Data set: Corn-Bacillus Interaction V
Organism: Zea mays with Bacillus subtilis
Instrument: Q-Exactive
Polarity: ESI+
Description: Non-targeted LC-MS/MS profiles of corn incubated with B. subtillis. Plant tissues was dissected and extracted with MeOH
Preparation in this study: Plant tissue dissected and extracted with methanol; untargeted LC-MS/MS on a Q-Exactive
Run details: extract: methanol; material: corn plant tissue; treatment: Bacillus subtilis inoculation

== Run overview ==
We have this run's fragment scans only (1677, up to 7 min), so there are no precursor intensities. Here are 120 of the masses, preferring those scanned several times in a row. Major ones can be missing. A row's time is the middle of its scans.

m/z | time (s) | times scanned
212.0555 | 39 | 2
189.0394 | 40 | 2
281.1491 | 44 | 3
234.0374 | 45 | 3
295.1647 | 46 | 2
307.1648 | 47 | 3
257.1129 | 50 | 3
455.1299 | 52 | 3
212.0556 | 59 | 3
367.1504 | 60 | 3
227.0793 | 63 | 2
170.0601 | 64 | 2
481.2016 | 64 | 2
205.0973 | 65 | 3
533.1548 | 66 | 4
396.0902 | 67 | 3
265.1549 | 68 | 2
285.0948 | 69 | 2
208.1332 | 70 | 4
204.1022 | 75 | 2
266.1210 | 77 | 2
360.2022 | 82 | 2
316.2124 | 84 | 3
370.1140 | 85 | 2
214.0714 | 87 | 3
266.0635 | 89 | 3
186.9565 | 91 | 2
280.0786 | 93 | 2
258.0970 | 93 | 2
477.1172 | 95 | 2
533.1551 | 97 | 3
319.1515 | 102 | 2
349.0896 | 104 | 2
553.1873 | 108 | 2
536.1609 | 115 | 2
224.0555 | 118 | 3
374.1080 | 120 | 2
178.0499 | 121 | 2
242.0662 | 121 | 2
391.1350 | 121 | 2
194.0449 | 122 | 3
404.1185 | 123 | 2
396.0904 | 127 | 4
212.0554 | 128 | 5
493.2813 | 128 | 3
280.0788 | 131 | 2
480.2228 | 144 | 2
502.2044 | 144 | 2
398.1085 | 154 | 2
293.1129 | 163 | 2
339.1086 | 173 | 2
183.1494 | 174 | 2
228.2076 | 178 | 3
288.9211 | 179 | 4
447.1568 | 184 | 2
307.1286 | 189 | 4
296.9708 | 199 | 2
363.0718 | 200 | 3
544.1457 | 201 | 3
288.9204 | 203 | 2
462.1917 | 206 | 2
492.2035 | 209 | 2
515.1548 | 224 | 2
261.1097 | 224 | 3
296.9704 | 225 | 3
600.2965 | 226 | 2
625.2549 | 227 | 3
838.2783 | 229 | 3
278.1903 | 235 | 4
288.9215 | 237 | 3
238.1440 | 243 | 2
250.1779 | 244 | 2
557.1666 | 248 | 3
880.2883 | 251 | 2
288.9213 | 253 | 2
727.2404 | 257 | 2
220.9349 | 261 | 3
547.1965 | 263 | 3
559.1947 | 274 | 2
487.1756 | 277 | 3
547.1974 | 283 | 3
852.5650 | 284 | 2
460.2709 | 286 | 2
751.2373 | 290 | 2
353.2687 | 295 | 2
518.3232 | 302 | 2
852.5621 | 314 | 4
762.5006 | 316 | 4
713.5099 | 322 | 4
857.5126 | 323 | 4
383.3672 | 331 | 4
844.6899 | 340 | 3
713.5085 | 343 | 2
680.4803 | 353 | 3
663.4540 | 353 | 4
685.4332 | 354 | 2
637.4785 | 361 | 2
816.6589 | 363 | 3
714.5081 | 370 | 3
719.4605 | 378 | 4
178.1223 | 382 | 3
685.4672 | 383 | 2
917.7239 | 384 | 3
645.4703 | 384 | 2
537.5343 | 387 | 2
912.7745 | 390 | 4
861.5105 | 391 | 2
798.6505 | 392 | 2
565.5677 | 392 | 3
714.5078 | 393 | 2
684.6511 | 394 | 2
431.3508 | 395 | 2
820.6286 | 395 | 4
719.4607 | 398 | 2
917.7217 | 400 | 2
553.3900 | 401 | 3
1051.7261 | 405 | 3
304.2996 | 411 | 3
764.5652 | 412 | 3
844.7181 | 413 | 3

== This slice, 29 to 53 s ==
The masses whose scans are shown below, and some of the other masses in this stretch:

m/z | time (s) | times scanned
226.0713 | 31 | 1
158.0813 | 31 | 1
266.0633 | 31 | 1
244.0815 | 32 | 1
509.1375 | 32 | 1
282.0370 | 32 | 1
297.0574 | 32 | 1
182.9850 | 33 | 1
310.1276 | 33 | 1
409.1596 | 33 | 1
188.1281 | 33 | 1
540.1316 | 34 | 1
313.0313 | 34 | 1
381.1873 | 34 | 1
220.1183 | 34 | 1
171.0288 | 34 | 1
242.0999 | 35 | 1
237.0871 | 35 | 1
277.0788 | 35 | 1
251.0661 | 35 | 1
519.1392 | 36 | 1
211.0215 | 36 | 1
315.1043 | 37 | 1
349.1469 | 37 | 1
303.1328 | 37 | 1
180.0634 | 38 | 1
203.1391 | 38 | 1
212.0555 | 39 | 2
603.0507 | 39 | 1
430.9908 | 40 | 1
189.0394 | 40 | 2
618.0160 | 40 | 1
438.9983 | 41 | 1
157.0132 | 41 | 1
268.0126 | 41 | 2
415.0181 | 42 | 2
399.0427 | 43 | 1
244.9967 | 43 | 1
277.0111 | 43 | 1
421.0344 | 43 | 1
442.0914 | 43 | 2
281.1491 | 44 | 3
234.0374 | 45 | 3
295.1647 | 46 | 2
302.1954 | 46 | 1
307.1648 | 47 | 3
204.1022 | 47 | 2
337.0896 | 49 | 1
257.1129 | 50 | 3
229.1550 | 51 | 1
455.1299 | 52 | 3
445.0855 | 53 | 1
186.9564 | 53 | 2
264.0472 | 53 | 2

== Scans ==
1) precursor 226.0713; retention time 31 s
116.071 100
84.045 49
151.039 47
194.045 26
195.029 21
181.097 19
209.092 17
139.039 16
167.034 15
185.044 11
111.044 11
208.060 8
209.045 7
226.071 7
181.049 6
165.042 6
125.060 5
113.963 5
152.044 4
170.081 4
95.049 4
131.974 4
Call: Losses from the precursor: CH5N to 195.029, CH4O to 194.045, C2H5NO2 to 151.039. The ion is C10H12NO5+. Confidence 0.97.

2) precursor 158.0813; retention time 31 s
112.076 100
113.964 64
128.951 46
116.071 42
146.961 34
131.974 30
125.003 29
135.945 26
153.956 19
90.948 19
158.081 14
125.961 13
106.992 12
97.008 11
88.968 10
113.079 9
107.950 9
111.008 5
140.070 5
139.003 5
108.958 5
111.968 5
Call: Losses from the precursor: C2H2O to 116.071, CH2O2 to 112.076. C7H12NO3+; most likely C7H11NO3 as [M+H]+. No structure assigned. Some main peaks are unassigned, so the spectrum may be mixed.

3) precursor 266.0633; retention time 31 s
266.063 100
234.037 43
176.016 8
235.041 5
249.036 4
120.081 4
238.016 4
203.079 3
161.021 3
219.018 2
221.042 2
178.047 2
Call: The ion is C10H13NNaO6+. This ion alone may not settle the call. Confidence 0.98.

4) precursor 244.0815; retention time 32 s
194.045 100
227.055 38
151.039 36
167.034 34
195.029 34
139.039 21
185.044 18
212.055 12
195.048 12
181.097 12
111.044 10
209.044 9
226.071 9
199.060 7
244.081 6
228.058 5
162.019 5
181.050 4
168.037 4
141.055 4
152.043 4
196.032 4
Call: The ion is C10H14NO6+. Confidence 1.00.

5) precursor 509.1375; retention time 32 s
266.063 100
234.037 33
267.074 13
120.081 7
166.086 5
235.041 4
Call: Low-mass fragments fit 120.081 C8H10N+. Tentative formulas, best first: C26H25N2O7S+ 0.14. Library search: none.

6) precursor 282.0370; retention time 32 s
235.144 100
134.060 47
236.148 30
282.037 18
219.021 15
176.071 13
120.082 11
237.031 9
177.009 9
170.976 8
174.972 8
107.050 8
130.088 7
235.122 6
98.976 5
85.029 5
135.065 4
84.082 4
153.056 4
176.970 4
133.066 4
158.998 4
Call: Best ion formula, uncertain: C10H13KNO6+. This ion alone may not settle the call.

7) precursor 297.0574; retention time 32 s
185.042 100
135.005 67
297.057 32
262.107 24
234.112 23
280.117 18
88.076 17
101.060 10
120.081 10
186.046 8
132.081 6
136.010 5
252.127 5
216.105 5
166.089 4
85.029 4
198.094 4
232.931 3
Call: Losses from the precursor: C6H10O5 to 135.005. C11H14NaO8+; most likely C11H14O8 as [M+Na]+. No structure assigned. A better scan would help confirm this. Confidence 0.73.
Candidates for C11H14O8 [M+Na]+, with the chance of each: Erigeroside, O=c1ccocc1OC1OC(CO)C(O)C(O)C1O, p=0.10; O=C(OC1OC(CO)C(O)C(O)C1O)c1ccco1 (in silico), p=0.05; not listed, p=0.85

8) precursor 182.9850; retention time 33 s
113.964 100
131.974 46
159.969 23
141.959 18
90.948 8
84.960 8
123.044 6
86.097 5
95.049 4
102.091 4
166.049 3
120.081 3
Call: Reads as inorganic or metal-containing ion. Confidence 0.80.

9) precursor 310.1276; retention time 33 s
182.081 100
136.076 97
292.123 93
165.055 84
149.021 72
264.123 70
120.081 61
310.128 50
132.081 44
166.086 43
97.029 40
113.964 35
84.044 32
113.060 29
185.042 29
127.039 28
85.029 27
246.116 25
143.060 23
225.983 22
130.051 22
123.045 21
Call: Losses from the precursor: CH2O2 to 264.123. Best ion formula, uncertain: C15H20NO6+. A better scan would help confirm this. Confidence 0.75.

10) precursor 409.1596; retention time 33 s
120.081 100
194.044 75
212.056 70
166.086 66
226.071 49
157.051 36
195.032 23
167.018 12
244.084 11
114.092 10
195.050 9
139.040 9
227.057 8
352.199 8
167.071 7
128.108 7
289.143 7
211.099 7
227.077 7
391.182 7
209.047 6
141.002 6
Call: Low-mass fragments fit 167.071 C9H11O3+, 120.081 C8H10N+. Tentative formulas, best first: C19H25N2O8+ 0.11. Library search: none.

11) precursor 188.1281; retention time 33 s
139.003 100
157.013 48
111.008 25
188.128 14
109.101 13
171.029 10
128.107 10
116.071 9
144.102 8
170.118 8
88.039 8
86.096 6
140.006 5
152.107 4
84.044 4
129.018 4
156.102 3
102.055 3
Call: Losses from the precursor: C2H4O2 to 128.107. Best ion formula, uncertain: C9H18NO3+. Some main peaks are unassigned, so the spectrum may be mixed.

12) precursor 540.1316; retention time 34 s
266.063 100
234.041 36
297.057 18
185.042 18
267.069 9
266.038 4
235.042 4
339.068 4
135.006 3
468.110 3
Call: Best ion formula, uncertain: C21H27NNaO14+. This ion alone may not settle the call. Confidence 0.58.

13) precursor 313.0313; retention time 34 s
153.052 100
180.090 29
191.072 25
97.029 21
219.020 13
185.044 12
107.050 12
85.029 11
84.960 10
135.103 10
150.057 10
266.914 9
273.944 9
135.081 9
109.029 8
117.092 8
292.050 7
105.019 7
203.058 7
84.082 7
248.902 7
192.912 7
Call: Comes out with scan 7, and the two masses fit one molecule, C11H14O8, as [M+Na]+ there and [M+K]+ here. Without that clue: Low-mass fragments fit 117.092 C6H13O2+, 109.029 C6H5O2+, 107.050 C7H7O+, 97.029 C5H5O2+, 85.029 C4H5O2+. No confident formula. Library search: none.

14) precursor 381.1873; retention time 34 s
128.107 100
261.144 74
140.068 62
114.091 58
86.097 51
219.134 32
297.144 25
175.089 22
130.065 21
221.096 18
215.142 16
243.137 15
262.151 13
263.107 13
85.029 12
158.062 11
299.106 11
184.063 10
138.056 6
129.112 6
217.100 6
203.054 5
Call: Losses from the precursor: C6H10O5 to 219.134. Best ion formula, uncertain: C15H29N2O9+. Confidence 0.63.
Candidates for C15H28N2O9 [M+H]+, with the chance of each: CCC(C)C(NCC1(O)OCC(O)C(O)C1O)C(=O)NC(CO)C(=O)O, p=0.09; CC(C)CC(NC1OC(CO)C(O)C(O)C1O)C(=O)NC(CO)C(=O)O (in silico), p=0.04; not listed, p=0.87

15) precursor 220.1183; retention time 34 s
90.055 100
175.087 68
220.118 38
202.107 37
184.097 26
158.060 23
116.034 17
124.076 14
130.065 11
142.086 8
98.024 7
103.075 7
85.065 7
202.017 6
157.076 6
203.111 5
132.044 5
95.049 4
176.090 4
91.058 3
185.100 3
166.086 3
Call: pantothenic acid, CC(C)(CO)C(O)C(=O)NCCC(=O)O; C9H17NO5, [M+H]+. No standard was run. Confidence 0.94.
Candidates for C9H17NO5 [M+H]+, with the chance of each: pantothenic acid, CC(C)(CO)C(O)C(=O)NCCC(=O)O, p=0.94; not listed, p=0.06

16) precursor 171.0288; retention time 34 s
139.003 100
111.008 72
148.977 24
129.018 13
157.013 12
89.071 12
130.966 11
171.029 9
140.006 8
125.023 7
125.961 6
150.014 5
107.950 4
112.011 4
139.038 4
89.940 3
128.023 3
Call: Losses from the precursor: CH4O to 139.003, C2H2O to 129.018, C2H4O2 to 111.008. C7H7O5+; most likely C7H6O5 as [M+H]+. No structure assigned. Confidence 0.83.
Candidates for C7H6O5 [M+H]+, with the chance of each: methyl 2-(2,5-dioxofuran-3-yl)acetate, COC(=O)CC1=CC(=O)OC1=O, p=0.35; not listed, p=0.65

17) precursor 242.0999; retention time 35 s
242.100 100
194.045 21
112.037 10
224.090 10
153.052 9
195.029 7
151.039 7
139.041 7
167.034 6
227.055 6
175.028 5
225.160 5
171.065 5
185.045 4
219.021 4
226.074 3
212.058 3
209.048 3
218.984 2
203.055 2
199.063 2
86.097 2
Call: Comes out with scan 15, and the two masses fit one molecule, C9H17NO5, as [M+H]+ there and [M+Na]+ here. The ion is then C9H17NNaO5+.

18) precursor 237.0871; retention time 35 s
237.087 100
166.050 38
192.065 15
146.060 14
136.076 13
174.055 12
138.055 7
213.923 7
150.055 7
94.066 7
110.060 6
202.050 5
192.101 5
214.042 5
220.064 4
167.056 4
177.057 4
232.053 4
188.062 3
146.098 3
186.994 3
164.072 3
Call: Losses from the precursor: H2O + NH3 to 202.050, CH3NO to 192.065. Tentatively Formylkynurenine, NC(CC(=O)c1ccccc1NC=O)C(=O)O or a related isomer (C11H12N2O4, [M+H]+). Confidence 0.69.
Candidates for C11H12N2O4 [M+H]+, with the chance of each: Formylkynurenine, NC(CC(=O)c1ccccc1NC=O)C(=O)O, p=0.33; not listed, p=0.67

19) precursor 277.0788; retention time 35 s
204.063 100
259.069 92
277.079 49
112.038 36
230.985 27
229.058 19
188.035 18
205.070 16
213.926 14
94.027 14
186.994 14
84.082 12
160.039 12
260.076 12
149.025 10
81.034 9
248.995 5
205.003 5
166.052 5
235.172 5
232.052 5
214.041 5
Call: Losses from the precursor: H2O to 259.069. Low-mass fragments fit 81.034 C5H5O+. Tentative formulas, best first: C9H17N4O2S2+ 0.51. The first would be C9H16N4O2S2 as [M+H]+. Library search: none.

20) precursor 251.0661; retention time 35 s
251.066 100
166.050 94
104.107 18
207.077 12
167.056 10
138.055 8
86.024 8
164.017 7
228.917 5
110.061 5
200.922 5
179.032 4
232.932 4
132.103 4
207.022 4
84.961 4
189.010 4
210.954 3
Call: Losses from the precursor: CO2 to 207.077. Low-mass fragments fit 86.024 C3H4NO2+. Tentative formulas, best first: C11H11N2O5+ 0.33. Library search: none.

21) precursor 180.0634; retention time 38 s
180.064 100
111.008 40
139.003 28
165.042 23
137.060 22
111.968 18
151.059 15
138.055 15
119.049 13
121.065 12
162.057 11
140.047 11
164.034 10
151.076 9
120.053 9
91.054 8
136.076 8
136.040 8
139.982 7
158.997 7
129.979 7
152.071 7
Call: The ion is C7H11NNaO3+. This ion alone may not settle the call.

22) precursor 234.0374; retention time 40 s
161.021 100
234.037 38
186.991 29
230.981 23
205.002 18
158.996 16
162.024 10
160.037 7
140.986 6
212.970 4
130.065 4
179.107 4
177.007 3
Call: C9H9NNaO5+; most likely C9H9NO5 as [M+Na]+. No structure assigned. This ion alone may not settle the call. Confidence 0.91.

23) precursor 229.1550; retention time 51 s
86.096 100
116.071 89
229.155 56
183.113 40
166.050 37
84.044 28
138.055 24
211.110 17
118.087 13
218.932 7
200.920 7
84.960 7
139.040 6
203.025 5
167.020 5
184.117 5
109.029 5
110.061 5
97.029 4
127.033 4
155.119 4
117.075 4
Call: Losses from the precursor: C2H6O to 183.113. C11H21N2O3+; most likely C11H20N2O3 as [M+H]+. No structure assigned. Confidence 0.90. Class: Carboxylic acids and derivatives. A better scan would help confirm this.

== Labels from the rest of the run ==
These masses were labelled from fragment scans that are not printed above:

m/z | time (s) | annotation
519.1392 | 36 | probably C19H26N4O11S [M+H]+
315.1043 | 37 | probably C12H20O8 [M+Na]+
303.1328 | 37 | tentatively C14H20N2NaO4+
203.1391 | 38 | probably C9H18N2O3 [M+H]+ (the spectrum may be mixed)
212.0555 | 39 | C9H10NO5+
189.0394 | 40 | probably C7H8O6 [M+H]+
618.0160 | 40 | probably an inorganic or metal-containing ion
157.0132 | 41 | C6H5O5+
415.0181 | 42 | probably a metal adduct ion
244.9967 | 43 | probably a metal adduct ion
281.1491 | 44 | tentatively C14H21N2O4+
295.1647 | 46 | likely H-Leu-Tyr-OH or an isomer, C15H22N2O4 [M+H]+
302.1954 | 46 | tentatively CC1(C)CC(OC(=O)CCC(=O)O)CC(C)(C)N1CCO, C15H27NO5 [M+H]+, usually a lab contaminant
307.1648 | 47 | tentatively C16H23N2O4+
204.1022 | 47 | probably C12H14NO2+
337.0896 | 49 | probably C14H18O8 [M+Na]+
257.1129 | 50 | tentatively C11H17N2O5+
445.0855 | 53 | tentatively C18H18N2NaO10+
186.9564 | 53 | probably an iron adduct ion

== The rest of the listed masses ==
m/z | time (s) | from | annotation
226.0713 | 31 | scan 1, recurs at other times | C10H12NO5+ (perhaps background, or a peak's tail)
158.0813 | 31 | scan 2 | probably C7H11NO3 [M+H]+ (the spectrum may be mixed)
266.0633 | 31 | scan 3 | probably C10H13NNaO6+
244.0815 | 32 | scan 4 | C10H14NO6+
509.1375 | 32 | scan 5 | unknown
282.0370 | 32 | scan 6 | tentatively C10H13KNO6+
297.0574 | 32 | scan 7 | probably C11H14O8 [M+Na]+
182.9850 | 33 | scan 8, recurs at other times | probably an inorganic or metal-containing ion (perhaps background, or a peak's tail)
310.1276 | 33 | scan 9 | tentatively C15H20NO6+
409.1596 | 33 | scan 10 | unknown
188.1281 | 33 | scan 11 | tentatively C9H18NO3+ (the spectrum may be mixed)
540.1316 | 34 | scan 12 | tentatively C21H27NNaO14+
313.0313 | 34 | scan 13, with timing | probably [M+K]+ of the molecule that gives 297.0574 (C11H14O8)
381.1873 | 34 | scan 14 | tentatively C15H29N2O9+
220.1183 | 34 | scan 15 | pantothenic acid, C9H17NO5 [M+H]+
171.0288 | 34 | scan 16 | probably C7H6O5 [M+H]+
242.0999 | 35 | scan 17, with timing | probably [M+Na]+ of the molecule that gives 220.1183 (pantothenic acid)
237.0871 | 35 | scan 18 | tentatively Formylkynurenine or an isomer, C11H12N2O4 [M+H]+
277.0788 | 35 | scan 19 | unknown
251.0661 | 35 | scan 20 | unknown
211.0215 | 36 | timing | probably [M+Na]+ of the molecule that gives 189.0394 (C7H8O6)
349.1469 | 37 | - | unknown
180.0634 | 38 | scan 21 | probably C7H11NNaO3+
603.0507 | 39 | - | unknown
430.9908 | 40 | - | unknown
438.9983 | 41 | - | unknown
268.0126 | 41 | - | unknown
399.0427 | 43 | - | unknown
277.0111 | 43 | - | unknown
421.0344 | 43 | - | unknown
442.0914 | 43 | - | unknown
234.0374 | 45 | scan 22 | probably C9H9NO5 [M+Na]+
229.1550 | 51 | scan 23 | probably C11H20N2O3 [M+H]+
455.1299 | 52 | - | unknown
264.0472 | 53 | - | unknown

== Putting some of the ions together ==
- At 32 s, 2 masses probably come from one molecule, C11H14O8: 297.0574 [M+Na]+ and 313.0313 [M+K]+.
- At 34 s, 2 masses probably come from one molecule, pantothenic acid (C9H17NO5): 220.1183 [M+H]+ and 242.0999 [M+Na]+.
- At 40 s, 2 masses probably come from one molecule, C7H8O6: 189.0394 [M+H]+ and 211.0215 [M+Na]+.